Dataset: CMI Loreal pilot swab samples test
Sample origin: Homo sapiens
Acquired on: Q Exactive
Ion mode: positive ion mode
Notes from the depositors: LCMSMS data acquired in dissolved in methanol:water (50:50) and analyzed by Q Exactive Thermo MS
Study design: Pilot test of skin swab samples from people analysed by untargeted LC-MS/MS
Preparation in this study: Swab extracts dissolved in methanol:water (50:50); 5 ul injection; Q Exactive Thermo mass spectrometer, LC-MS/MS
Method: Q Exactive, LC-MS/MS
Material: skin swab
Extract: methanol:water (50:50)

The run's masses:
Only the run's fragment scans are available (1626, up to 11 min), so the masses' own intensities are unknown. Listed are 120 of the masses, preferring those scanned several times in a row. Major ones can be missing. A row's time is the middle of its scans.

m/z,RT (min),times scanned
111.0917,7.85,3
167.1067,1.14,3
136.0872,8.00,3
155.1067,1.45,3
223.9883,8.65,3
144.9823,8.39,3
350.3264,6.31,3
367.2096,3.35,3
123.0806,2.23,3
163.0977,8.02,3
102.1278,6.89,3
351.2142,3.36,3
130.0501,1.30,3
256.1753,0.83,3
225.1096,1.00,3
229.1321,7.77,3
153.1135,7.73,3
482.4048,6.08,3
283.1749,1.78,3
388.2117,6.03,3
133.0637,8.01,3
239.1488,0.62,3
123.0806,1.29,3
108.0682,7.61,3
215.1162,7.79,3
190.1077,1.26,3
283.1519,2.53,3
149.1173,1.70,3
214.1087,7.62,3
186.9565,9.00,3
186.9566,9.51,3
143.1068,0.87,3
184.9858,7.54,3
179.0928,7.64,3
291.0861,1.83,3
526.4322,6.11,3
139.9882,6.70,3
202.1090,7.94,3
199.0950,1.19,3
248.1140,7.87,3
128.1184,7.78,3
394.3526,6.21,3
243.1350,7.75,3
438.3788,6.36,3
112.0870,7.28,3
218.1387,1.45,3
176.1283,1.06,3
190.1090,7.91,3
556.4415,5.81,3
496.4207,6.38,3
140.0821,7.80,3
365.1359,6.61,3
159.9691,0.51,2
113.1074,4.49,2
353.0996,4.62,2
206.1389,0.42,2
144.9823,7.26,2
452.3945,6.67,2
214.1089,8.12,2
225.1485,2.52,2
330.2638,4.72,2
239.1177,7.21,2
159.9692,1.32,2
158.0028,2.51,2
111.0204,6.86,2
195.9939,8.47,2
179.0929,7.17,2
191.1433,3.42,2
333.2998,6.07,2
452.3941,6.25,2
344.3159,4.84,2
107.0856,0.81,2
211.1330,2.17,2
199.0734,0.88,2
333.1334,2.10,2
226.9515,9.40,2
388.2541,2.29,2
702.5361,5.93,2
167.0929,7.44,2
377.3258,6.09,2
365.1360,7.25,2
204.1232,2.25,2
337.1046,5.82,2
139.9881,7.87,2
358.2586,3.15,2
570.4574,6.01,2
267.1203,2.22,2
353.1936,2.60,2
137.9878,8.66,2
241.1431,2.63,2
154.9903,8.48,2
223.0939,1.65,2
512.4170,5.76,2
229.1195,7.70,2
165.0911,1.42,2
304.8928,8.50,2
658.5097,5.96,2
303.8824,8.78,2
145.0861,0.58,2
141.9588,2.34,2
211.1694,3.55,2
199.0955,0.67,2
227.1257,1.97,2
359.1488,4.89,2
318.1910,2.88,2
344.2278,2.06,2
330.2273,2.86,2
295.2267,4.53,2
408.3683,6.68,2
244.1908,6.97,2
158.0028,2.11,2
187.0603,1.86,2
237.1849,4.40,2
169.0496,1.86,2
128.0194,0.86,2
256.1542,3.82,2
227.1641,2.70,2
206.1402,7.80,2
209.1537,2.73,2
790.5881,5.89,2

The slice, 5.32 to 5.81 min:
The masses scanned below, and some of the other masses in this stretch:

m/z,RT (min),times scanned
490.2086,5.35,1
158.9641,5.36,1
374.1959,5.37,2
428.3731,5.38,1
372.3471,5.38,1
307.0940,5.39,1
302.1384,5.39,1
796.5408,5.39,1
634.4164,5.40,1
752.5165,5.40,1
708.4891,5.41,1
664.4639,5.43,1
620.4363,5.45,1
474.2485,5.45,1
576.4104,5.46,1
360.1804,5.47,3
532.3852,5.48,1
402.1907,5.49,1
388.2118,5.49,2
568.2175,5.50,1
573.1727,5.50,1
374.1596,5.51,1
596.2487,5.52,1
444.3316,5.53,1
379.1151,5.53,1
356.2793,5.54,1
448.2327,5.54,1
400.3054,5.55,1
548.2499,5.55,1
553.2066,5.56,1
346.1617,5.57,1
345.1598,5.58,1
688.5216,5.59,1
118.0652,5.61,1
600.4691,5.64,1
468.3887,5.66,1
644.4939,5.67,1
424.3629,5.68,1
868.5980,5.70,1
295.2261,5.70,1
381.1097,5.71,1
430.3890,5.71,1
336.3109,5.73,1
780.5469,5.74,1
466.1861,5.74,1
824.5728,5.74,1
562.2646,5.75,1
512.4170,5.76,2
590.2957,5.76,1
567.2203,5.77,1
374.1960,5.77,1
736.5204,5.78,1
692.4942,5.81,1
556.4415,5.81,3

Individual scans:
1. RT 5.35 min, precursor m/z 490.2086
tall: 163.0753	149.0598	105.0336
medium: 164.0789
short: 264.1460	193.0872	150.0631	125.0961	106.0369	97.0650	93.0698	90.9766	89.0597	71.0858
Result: Not annotated.

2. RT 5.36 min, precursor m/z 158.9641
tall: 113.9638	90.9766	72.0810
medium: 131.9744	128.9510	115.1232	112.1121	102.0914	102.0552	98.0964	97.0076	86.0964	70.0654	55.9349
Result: Unknown.

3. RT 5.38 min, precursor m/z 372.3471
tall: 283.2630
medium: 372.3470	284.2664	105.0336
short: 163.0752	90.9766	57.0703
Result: Likely 2-hexadecanoyloxyethyl-(2-hydroxyethyl)-dimethylazanium, CCCCCCCCCCCCCCCC(=O)OCC[N+](C)(C)CCO or a close isomer (C22H46NO3, [M]+). Estimated probability 0.81.
Peak formulas, by exact mass:
372.3470 C22H46NO3+ precursor
283.2630 C18H35O2+

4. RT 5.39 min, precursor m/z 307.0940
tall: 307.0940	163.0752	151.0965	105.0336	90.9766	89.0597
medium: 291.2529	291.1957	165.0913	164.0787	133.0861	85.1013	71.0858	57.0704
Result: Ion C17H16NaO4+, likely [M+Na]+ of C17H16O4; structure open. Estimated probability 0.74.
Peak formulas, by exact mass:
307.0940 C17H16NaO4+ precursor
165.0913 C10H13O2+
163.0752 C10H11O2+
105.0336 C7H5O+
71.0858 C5H11+
57.0704 C4H9+

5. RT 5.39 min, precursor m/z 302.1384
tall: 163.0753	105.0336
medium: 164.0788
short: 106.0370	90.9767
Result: Appears at about the same time as scan 4, and together they fit one molecule, C17H16O4, as [M+Na]+ there and [M+NH4]+ here. [M+NH4]+ of C17H16O4, probably CC(COC(=O)c1ccccc1)OC(=O)c1ccccc1. Estimated probability 0.81. Likely class: Benzene and substituted derivatives.
Peak formulas, by exact mass:
163.0753 C10H11O2+
105.0336 C7H5O+ benzoyl
Ranked candidates for C17H16O4 [M+NH4]+:
0.81 CC(COC(=O)c1ccccc1)OC(=O)c1ccccc1
0.19 not listed

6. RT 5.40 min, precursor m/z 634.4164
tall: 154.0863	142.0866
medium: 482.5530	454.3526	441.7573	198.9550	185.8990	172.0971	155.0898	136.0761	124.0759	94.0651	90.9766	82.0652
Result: Ranked ion formulas (unconfirmed): C32H60NO11+, score 0.47. Precursor loses C6H12O6 to 454.3526. Fragments with one fitting formula: 172.0971 C8H14NO3+, 154.0863 C8H12NO2+, 142.0866 C7H12NO2+, 136.0761 C8H10NO+, 124.0759 C7H10NO+, 94.0651 C6H8N+, 82.0652 C5H8N+.

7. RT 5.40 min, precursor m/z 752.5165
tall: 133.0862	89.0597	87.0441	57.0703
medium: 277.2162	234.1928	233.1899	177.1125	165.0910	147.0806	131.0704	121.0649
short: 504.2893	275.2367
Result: [M+NH4]+ of C38H70O13, probably CC(C)(C)CC(C)(C)c1ccc(OCCOCCOCCOCCOCCOCCOCCOCCOCCOCCOCCOCCO)cc1. Estimated probability 0.74. Likely class: Benzene and substituted derivatives.
Peak formulas, by exact mass:
277.2162 C18H29O2+ (*CCOCCOc1ccc(C(C)(C)CC(C)(C)C)cc1)
275.2367 C19H31O+
233.1899 C16H25O+ (*CCOc1ccc(C(C)(C)CC(C)(C)C)cc1)
177.1125 C8H17O4+ (*CCOCCOCCOCCO)
165.0910 C10H13O2+
147.0806 C10H11O+
133.0862 C6H13O3+ (*CCOCCOCCO)
131.0704 C6H11O3+
121.0649 C8H9O+
89.0597 C4H9O2+ (*CCOCCO)
87.0441 C4H7O2+
57.0703 C4H9+ (*C(C)(C)C)
Ranked candidates for C38H70O13 [M+NH4]+:
0.74 CC(C)(C)CC(C)(C)c1ccc(OCCOCCOCCOCCOCCOCCOCCOCCOCCOCCOCCOCCO)cc1
0.04 CCCCCCCCc1ccc(OCCOCCOCCOCCOCCOCCOCCOCCOCCOCCOCCOCCO)cc1
0.22 not listed

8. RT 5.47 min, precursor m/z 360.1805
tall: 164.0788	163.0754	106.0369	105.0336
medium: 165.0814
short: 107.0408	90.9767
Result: Likely Di(propylene glycol) dibenzoate, CC(COCC(C)OC(=O)c1ccccc1)OC(=O)c1ccccc1 or a close isomer (C20H22O5, [M+NH4]+). Estimated probability 0.76.
Peak formulas, by exact mass:
163.0754 C10H11O2+
105.0336 C7H5O+
Ranked candidates for C20H22O5 [M+NH4]+:
0.30 Di(propylene glycol) dibenzoate, CC(COCC(C)OC(=O)c1ccccc1)OC(=O)c1ccccc1
0.14 2-(2-benzoyloxypropoxy)propyl benzoate, CC(COC(=O)c1ccccc1)OCC(C)OC(=O)c1ccccc1
0.05 2-(1-benzoyloxypropan-2-yloxy)propyl benzoate, CC(COC(=O)c1ccccc1)OC(C)COC(=O)c1ccccc1
0.04 3-(3-benzoyloxypropoxy)propyl benzoate, O=C(OCCCOCCCOC(=O)c1ccccc1)c1ccccc1
0.47 not listed

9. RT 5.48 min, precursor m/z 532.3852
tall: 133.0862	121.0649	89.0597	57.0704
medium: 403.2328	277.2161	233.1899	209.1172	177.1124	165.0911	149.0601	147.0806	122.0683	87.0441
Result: [M+NH4]+ of C28H50O8, probably CC(C)(C)CC(C)(C)c1ccc(OCCOCCOCCOCCOCCOCCOCCO)cc1. Estimated probability 0.77. Likely class: Benzene and substituted derivatives.
Peak formulas, by exact mass:
403.2328 C20H35O8+ (*c1ccc(OCCOCCOCCOCCOCCOCCOCCO)cc1)
277.2161 C18H29O2+ (*CCOCCOc1ccc(C(C)(C)CC(C)(C)C)cc1)
233.1899 C16H25O+ (*CCOc1ccc(C(C)(C)CC(C)(C)C)cc1)
209.1172 C12H17O3+
165.0911 C10H13O2+
149.0601 C9H9O2+
147.0806 C10H11O+
121.0649 C8H9O+
87.0441 C4H7O2+
57.0704 C4H9+ (*C(C)(C)C)
Ranked candidates for C28H50O8 [M+NH4]+:
0.77 CC(C)(C)CC(C)(C)c1ccc(OCCOCCOCCOCCOCCOCCOCCO)cc1
0.23 not listed

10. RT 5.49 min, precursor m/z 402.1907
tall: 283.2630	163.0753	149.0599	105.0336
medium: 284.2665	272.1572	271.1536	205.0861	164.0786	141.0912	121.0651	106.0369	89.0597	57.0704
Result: Ion C22H28NO6+, likely [M+NH4]+ of C22H24O6; structure open. This scan alone may not settle the call. Estimated probability 0.89.
Peak formulas, by exact mass:
271.1536 C14H23O5+
205.0861 C12H13O3+
163.0753 C10H11O2+
149.0599 C9H9O2+
141.0912 C8H13O2+
121.0651 C8H9O+
105.0336 C7H5O+
57.0704 C4H9+

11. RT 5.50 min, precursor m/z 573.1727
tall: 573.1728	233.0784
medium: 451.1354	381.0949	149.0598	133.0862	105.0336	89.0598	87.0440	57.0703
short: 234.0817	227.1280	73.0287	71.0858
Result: Ion C30H30NaO10+, likely [M+Na]+ of C30H30O10; structure open. Estimated probability 0.79.
Peak formulas, by exact mass:
573.1728 C30H30NaO10+ precursor
451.1354 C23H24NaO8+
381.0949 C19H18NaO7+
233.0784 C11H14NaO4+
227.1280 C12H19O4+
149.0598 C9H9O2+
133.0862 C6H13O3+
105.0336 C7H5O+
89.0598 C4H9O2+
87.0440 C4H7O2+
73.0287 C3H5O2+
71.0858 C5H11+
57.0703 C4H9+
Ranked candidates for C30H30O10 [M+Na]+:
0.19 O=C(OCCOCCOC(=O)c1ccccc1C(=O)OCCOCCOC(=O)c1ccccc1)c1ccccc1 (in silico)
0.81 not listed

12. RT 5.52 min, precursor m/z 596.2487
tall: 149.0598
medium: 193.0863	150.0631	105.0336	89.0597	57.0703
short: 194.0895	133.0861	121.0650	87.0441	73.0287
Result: Ranked ion formulas (unconfirmed): C32H38NO10+, score 0.73. Under C32H38NO10+: fragments: 193.0863 C11H13O3+, 149.0598 C9H9O2+, 133.0861 C6H13O3+, 105.0336 C7H5O+, 89.0597 C4H9O2+, 87.0441 C4H7O2+, 57.0703 C4H9+.

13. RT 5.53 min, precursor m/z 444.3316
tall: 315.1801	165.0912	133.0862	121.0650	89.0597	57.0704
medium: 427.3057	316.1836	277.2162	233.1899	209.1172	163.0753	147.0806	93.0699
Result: [M+NH4]+ of C24H42O6, probably CC(C)(C)CC(C)(C)c1ccc(OCCOCCOCCOCCOCCO)cc1. Estimated probability 0.76.
Peak formulas, by exact mass:
427.3057 C24H43O6+
315.1801 C16H27O6+ (*c1ccc(OCCOCCOCCOCCOCCO)cc1)
233.1899 C16H25O+ (*CCOc1ccc(C(C)(C)CC(C)(C)C)cc1)
209.1172 C12H17O3+
165.0912 C10H13O2+
163.0753 C10H11O2+
147.0806 C10H11O+
121.0650 C8H9O+
93.0699 C7H9+
57.0704 C4H9+ (*C(C)(C)C)
Ranked candidates for C24H42O6 [M+NH4]+:
0.76 CC(C)(C)CC(C)(C)c1ccc(OCCOCCOCCOCCOCCO)cc1
0.24 not listed

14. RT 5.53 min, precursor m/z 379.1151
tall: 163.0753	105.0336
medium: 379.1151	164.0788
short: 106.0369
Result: Ion C20H20NaO6+, likely [M+Na]+ of C20H20O6; structure open. Estimated probability 0.81.
Peak formulas, by exact mass:
379.1151 C20H20NaO6+ precursor
163.0753 C10H11O2+
105.0336 C7H5O+
Ranked candidates for C20H20O6 [M+Na]+:
0.06 CC(COC(=O)C(C)OC(=O)c1ccccc1)OC(=O)c1ccccc1 (in silico)
0.04 CC(COC(=O)c1ccccc1)OC(=O)C(C)OC(=O)c1ccccc1 (in silico)
0.90 not listed

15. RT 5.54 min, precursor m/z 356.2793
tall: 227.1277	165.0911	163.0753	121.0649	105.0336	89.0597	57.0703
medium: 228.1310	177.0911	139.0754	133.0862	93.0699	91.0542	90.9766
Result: Tentatively CC(C)(C)CC(C)(C)c1ccc(OCCOCCOCCO)cc1 (C20H34O4, [M+NH4]+). Estimated probability 0.61.
Peak formulas, by exact mass:
227.1277 C12H19O4+
177.0911 C11H13O2+
165.0911 C10H13O2+
163.0753 C10H11O2+
139.0754 C8H11O2+
121.0649 C8H9O+
105.0336 C7H5O+
93.0699 C7H9+
91.0542 C7H7+
57.0703 C4H9+
Ranked candidates for C20H34O4 [M+NH4]+:
0.61 CC(C)(C)CC(C)(C)c1ccc(OCCOCCOCCO)cc1
0.04 2-[2-[2-(2,6-ditert-butylphenoxy)ethoxy]ethoxy]ethanol, CC(C)(C)c1cccc(C(C)(C)C)c1OCCOCCOCCO
0.35 not listed

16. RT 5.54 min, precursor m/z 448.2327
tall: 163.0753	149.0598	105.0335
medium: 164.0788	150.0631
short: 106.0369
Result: Ion C24H34NO7+, likely [M+NH4]+ of C24H30O7; structure open. Estimated probability 0.80.
Peak formulas, by exact mass:
163.0753 C10H11O2+
149.0598 C9H9O2+
105.0335 C7H5O+

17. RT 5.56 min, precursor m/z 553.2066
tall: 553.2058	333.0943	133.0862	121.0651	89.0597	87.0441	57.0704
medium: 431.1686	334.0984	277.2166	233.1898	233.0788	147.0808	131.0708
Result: Fragments with one fitting formula: 133.0862 C6H13O3+, 131.0708 C6H11O3+, 121.0651 C8H9O+, 89.0597 C4H9O2+, 87.0441 C4H7O2+, 57.0704 C4H9+. Commonly read as 133.0862 (polyethylene glycol unit), 89.0597 (polyethylene glycol unit), though other structures fit.

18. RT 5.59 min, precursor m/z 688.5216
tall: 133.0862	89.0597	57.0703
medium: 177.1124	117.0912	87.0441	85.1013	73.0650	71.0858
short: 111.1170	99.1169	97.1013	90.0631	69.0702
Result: Tentatively CCCCCCCCCCCCOCCOCCOCCOCCOCCOCCOCCOCCOCCOCCOCCO or a related isomer (C34H70O12, [M+NH4]+). Estimated probability 0.57.
Peak formulas, by exact mass:
177.1124 C8H17O4+
133.0862 C6H13O3+
117.0912 C6H13O2+
97.1013 C7H13+
89.0597 C4H9O2+
87.0441 C4H7O2+
85.1013 C6H13+
73.0650 C4H9O+
71.0858 C5H11+
57.0703 C4H9+

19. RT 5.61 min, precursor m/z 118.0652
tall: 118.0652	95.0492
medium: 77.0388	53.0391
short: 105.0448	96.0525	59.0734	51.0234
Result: Ion formula probably C8H8N+.

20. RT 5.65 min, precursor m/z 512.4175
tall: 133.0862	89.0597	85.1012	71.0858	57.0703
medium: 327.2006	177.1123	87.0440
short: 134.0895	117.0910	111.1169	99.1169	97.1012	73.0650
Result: Tentatively Dodecylheptaglycol, CCCCCCCCCCCCOCCOCCOCCOCCOCCOCCOCCO or a related isomer (C26H54O8, [M+NH4]+). Estimated probability 0.54.
Peak formulas, by exact mass:
177.1123 C8H17O4+
133.0862 C6H13O3+
117.0910 C6H13O2+
97.1012 C7H13+
89.0597 C4H9O2+
87.0440 C4H7O2+
85.1012 C6H13+
73.0650 C4H9O+
71.0858 C5H11+
57.0703 C4H9+

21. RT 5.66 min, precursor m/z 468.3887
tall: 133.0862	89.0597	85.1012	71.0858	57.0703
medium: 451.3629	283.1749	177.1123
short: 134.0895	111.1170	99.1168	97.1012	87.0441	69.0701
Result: Tentatively Hexaethylene glycol monododecyl ether, CCCCCCCCCCCCOCCOCCOCCOCCOCCOCCO or a related isomer (C24H50O7, [M+NH4]+). Estimated probability 0.57. Likely class: Organooxygen compounds.
Peak formulas, by exact mass:
451.3629 C24H51O7+
283.1749 C12H27O7+
111.1170 C8H15+
97.1012 C7H13+
85.1012 C6H13+
71.0858 C5H11+
69.0701 C5H9+
57.0703 C4H9+

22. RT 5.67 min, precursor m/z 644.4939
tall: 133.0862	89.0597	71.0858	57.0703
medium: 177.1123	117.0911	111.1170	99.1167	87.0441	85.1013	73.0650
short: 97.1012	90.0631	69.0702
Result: Tentatively CCCCCCCCCCCCOCCOCCOCCOCCOCCOCCOCCOCCOCCOCCO or a related isomer (C32H66O11, [M+NH4]+). Estimated probability 0.54.
Peak formulas, by exact mass:
177.1123 C8H17O4+
133.0862 C6H13O3+
117.0911 C6H13O2+
111.1170 C8H15+
99.1167 C7H15+
89.0597 C4H9O2+
87.0441 C4H7O2+
85.1013 C6H13+
73.0650 C4H9O+
71.0858 C5H11+
57.0703 C4H9+

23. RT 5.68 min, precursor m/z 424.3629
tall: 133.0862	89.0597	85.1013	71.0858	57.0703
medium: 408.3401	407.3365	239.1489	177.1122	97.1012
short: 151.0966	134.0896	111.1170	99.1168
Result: Tentatively Laureth-5, CCCCCCCCCCCCOCCOCCOCCOCCOCCO or a related isomer (C22H46O6, [M+NH4]+). Estimated probability 0.69.
Peak formulas, by exact mass:
407.3365 C22H47O6+
239.1489 C10H23O6+
151.0966 C6H15O4+
111.1170 C8H15+
99.1168 C7H15+
97.1012 C7H13+
85.1013 C6H13+
71.0858 C5H11+
57.0703 C4H9+

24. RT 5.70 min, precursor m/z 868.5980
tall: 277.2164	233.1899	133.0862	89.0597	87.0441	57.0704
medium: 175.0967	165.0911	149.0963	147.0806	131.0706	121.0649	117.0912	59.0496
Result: Ion formula probably C44H86NO15+. Estimated probability 0.73.
Peak formulas, by exact mass:
277.2164 C18H29O2+
233.1899 C16H25O+
175.0967 C8H15O4+
165.0911 C10H13O2+
149.0963 C10H13O+
147.0806 C10H11O+
133.0862 C6H13O3+
131.0706 C6H11O3+
121.0649 C8H9O+
117.0912 C6H13O2+
89.0597 C4H9O2+
87.0441 C4H7O2+
59.0496 C3H7O+
57.0704 C4H9+

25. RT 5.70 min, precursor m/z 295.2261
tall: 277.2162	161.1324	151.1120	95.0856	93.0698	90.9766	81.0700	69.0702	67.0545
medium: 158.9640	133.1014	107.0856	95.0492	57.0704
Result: Ion C18H31O3+, likely [M+H]+ of C18H30O3; structure open. Estimated probability 0.82.
Peak formulas, by exact mass:
277.2162 C18H29O2+
161.1324 C12H17+
151.1120 C10H15O+
133.1014 C10H13+
107.0856 C8H11+
95.0856 C7H11+
95.0492 C6H7O+
93.0698 C7H9+
81.0700 C6H9+
69.0702 C5H9+
67.0545 C5H7+
57.0704 C4H9+

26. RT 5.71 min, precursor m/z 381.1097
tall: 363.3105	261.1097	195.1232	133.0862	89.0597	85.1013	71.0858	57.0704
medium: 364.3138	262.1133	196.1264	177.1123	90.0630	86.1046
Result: Tentatively Di(propylene glycol) dibenzoate, CC(COCC(C)OC(=O)c1ccccc1)OC(=O)c1ccccc1 (C20H22O5, [M+K]+). This ion alone may not settle the call. Estimated probability 0.53.
Peak formulas, by exact mass:
85.1013 C6H13+
71.0858 C5H11+
57.0704 C4H9+

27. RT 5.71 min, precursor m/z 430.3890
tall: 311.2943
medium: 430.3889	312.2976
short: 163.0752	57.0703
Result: Tentatively bis(2-hydroxyethyl)-methyl-(2-octadecanoyloxyethyl)azanium, CCCCCCCCCCCCCCCCCC(=O)OCC[N+](C)(CCO)CCO or a related isomer (C25H52NO4, [M]+). Estimated probability 0.61.
Peak formulas, by exact mass:
430.3889 C25H52NO4+ precursor
311.2943 C20H39O2+

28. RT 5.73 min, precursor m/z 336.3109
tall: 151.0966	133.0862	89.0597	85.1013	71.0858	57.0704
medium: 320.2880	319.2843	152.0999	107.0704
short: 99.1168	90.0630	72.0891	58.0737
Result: Likely Triethylene Glycol Monododecyl Ether, CCCCCCCCCCCCOCCOCCOCCO or a close isomer (C18H38O4, [M+NH4]+). Estimated probability 0.79. Likely class: Organooxygen compounds.
Peak formulas, by exact mass:
319.2843 C18H39O4+
151.0966 C6H15O4+
107.0704 C4H11O3+
85.1013 C6H13+
71.0858 C5H11+
57.0704 C4H9+

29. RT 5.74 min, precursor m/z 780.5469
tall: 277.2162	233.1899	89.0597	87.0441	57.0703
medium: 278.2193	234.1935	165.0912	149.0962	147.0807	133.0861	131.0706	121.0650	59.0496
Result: Ion C40H78NO13+, likely [M+NH4]+ of C40H74O13; structure open. Estimated probability 0.86.
Peak formulas, by exact mass:
277.2162 C18H29O2+
233.1899 C16H25O+
165.0912 C10H13O2+
149.0962 C10H13O+
147.0807 C10H11O+
133.0861 C6H13O3+
131.0706 C6H11O3+
121.0650 C8H9O+
89.0597 C4H9O2+
87.0441 C4H7O2+
59.0496 C3H7O+
57.0703 C4H9+
Ranked candidates for C40H74O13 [M+NH4]+:
0.16 CCOCCOCCOCCOCCOCCOCCOCCOCCOCCOCCOCCOCCOc1ccc(C(C)(C)CC(C)(C)C)cc1 (in silico)
0.84 not listed

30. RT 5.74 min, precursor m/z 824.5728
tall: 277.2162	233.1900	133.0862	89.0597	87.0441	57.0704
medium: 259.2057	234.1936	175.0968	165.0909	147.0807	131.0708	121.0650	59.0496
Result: Ion C42H82NO14+, likely [M+NH4]+ of C42H78O14; structure open. Estimated probability 0.85.
Peak formulas, by exact mass:
277.2162 C18H29O2+
259.2057 C18H27O+
233.1900 C16H25O+
175.0968 C8H15O4+
165.0909 C10H13O2+
147.0807 C10H11O+
133.0862 C6H13O3+
131.0708 C6H11O3+
121.0650 C8H9O+
89.0597 C4H9O2+
87.0441 C4H7O2+
59.0496 C3H7O+
57.0704 C4H9+

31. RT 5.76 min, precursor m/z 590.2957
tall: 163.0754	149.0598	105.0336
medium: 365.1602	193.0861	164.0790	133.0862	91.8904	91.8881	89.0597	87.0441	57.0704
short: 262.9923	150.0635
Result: Fragments with one fitting formula: 133.0862 C6H13O3+, 89.0597 C4H9O2+, 87.0441 C4H7O2+, 57.0704 C4H9+.

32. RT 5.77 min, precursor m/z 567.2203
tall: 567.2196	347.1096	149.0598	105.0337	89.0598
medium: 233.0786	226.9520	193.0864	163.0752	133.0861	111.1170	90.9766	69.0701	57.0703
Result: Ion C29H36NaO10+, likely [M+Na]+ of C29H36O10; structure open. This ion alone may not settle the call. Estimated probability 0.84.
Peak formulas, by exact mass:
567.2196 C29H36NaO10+ precursor
347.1096 C16H20NaO7+
233.0786 C11H14NaO4+
193.0864 C11H13O3+
163.0752 C10H11O2+
149.0598 C9H9O2+
133.0861 C6H13O3+
111.1170 C8H15+
105.0337 C7H5O+
89.0598 C4H9O2+
69.0701 C5H9+
57.0703 C4H9+

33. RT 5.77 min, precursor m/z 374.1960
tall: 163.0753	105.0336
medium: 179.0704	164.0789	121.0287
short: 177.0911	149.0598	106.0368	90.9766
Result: Ion C21H28NO5+, likely [M+NH4]+ of C21H24O5; structure open. Estimated probability 0.88.
Peak formulas, by exact mass:
179.0704 C10H11O3+
177.0911 C11H13O2+
163.0753 C10H11O2+
121.0287 C7H5O2+
105.0336 C7H5O+
Ranked candidates for C21H24O5 [M+NH4]+:
0.16 CC(COC(C)C(C)OC(=O)c1ccccc1)OC(=O)c1ccccc1 (in silico)
0.84 not listed

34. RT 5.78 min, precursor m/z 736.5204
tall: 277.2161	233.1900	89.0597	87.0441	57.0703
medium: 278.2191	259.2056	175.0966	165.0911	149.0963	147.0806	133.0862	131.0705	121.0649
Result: Ion formula probably C38H74NO12+. Estimated probability 0.57.
Peak formulas, by exact mass:
277.2161 C18H29O2+
259.2056 C18H27O+
233.1900 C16H25O+
175.0966 C8H15O4+
165.0911 C10H13O2+
149.0963 C10H13O+
147.0806 C10H11O+
133.0862 C6H13O3+
131.0705 C6H11O3+
121.0649 C8H9O+
89.0597 C4H9O2+
87.0441 C4H7O2+
57.0703 C4H9+
Ranked candidates for C38H70O12 [M+NH4]+:
0.17 CCOCCOCCOCCOCCOCCOCCOCCOCCOCCOCCOCCOc1ccc(C(C)(C)CC(C)(C)C)cc1 (in silico)
0.83 not listed

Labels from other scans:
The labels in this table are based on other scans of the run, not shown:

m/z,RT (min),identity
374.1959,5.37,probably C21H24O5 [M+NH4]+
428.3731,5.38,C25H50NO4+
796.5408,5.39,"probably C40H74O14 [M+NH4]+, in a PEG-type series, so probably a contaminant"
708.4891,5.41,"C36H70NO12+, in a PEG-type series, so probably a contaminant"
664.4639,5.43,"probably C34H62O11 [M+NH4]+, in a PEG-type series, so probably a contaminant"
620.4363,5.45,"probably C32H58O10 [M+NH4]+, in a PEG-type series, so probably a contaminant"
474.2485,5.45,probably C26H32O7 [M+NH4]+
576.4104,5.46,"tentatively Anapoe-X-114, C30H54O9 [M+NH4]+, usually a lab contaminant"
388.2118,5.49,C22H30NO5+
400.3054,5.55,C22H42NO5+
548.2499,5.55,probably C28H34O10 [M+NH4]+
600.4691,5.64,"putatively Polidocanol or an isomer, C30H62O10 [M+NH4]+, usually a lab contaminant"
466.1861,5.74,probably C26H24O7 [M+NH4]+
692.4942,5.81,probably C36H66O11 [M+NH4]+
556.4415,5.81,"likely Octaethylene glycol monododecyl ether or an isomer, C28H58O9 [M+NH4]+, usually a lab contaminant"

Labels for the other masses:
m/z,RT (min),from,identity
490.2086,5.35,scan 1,unknown
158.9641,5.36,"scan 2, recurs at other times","unknown (perhaps background, or a peak's tail)"
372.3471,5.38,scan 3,"likely 2-hexadecanoyloxyethyl-(2-hydroxyethyl)-dimethylazanium or an isomer, C22H46NO3 [M]+"
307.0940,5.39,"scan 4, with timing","probably [M+Na]+ of the molecule that gives 302.1384 (likely CC(COC(=O)c1ccccc1)OC(=O)c1ccccc1), usually a lab contaminant"
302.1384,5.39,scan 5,"likely CC(COC(=O)c1ccccc1)OC(=O)c1ccccc1, C17H16O4 [M+NH4]+, usually a lab contaminant"
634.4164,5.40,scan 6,unknown
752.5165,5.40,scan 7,"likely CC(C)(C)CC(C)(C)c1ccc(OCCOCCOCCOCCOCCOCCOCCOCCOCCOCCOCCOCCO)cc1, C38H70O13 [M+NH4]+, usually a lab contaminant"
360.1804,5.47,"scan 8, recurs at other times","likely Di(propylene glycol) dibenzoate or an isomer, C20H22O5 [M+NH4]+, usually a lab contaminant (perhaps background, or a peak's tail)"
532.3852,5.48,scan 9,"likely CC(C)(C)CC(C)(C)c1ccc(OCCOCCOCCOCCOCCOCCOCCO)cc1, C28H50O8 [M+NH4]+, usually a lab contaminant"
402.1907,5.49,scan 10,probably C22H24O6 [M+NH4]+
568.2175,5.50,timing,probably [M+NH4]+ of the molecule that gives 573.1727 (C30H30O10)
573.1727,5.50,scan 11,probably C30H30O10 [M+Na]+
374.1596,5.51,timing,probably [M+NH4]+ of the molecule that gives 379.1151 (C20H20O6)
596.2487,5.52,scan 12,unknown
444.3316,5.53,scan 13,"likely CC(C)(C)CC(C)(C)c1ccc(OCCOCCOCCOCCOCCO)cc1, C24H42O6 [M+NH4]+, usually a lab contaminant"
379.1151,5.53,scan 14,probably C20H20O6 [M+Na]+
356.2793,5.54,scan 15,"tentatively CC(C)(C)CC(C)(C)c1ccc(OCCOCCOCCO)cc1, C20H34O4 [M+NH4]+, usually a lab contaminant"
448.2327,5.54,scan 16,probably C24H30O7 [M+NH4]+
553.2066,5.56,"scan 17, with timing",probably [M+Na]+ of the molecule that gives 548.2499 (C28H34O10)
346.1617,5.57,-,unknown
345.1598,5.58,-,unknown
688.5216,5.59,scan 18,"tentatively CCCCCCCCCCCCOCCOCCOCCOCCOCCOCCOCCOCCOCCOCCOCCO or an isomer, C34H70O12 [M+NH4]+, usually a lab contaminant"
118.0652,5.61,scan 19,tentatively C8H8N+
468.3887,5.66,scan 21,"tentatively Hexaethylene glycol monododecyl ether or an isomer, C24H50O7 [M+NH4]+, usually a lab contaminant"
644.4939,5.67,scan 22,"tentatively CCCCCCCCCCCCOCCOCCOCCOCCOCCOCCOCCOCCOCCOCCO or an isomer, C32H66O11 [M+NH4]+, usually a lab contaminant"
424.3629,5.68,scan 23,"tentatively Laureth-5 or an isomer, C22H46O6 [M+NH4]+, usually a lab contaminant"
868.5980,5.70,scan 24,tentatively C44H86NO15+
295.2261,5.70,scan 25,probably C18H30O3 [M+H]+
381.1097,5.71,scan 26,"tentatively Di(propylene glycol) dibenzoate, C20H22O5 [M+K]+, usually a lab contaminant"
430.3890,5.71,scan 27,"tentatively bis(2-hydroxyethyl)-methyl-(2-octadecanoyloxyethyl)azanium or an isomer, C25H52NO4 [M]+, usually a lab contaminant"
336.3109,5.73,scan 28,"likely Triethylene Glycol Monododecyl Ether or an isomer, C18H38O4 [M+NH4]+, usually a lab contaminant"
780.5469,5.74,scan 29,probably C40H74O13 [M+NH4]+
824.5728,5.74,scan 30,probably C42H78O14 [M+NH4]+
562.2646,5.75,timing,probably [M+NH4]+ of the molecule that gives 567.2203 (C29H36O10)
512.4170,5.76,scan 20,"tentatively Dodecylheptaglycol or an isomer, C26H54O8 [M+NH4]+, usually a lab contaminant"
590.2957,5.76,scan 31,unknown
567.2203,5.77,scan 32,probably C29H36O10 [M+Na]+
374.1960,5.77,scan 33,probably C21H24O5 [M+NH4]+
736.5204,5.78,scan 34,tentatively C38H74NO12+

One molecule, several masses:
- At 5.39 min, 2 masses probably come from one molecule, likely CC(COC(=O)c1ccccc1)OC(=O)c1ccccc1 (C17H16O4), usually a lab contaminant: 302.1384 [M+NH4]+ and 307.0940 [M+Na]+.
- At 5.50 min, 2 masses probably come from one molecule, C30H30O10: 573.1727 [M+Na]+ and 568.2175 [M+NH4]+.
- At 5.53 min, 2 masses probably come from one molecule, C20H20O6: 379.1151 [M+Na]+ and 374.1596 [M+NH4]+.
- At 5.55 min, 2 masses probably come from one molecule, C28H34O10: 548.2499 [M+NH4]+ and 553.2066 [M+Na]+.
- At 5.77 min, 2 masses probably come from one molecule, C29H36O10: 567.2203 [M+Na]+ and 562.2646 [M+NH4]+.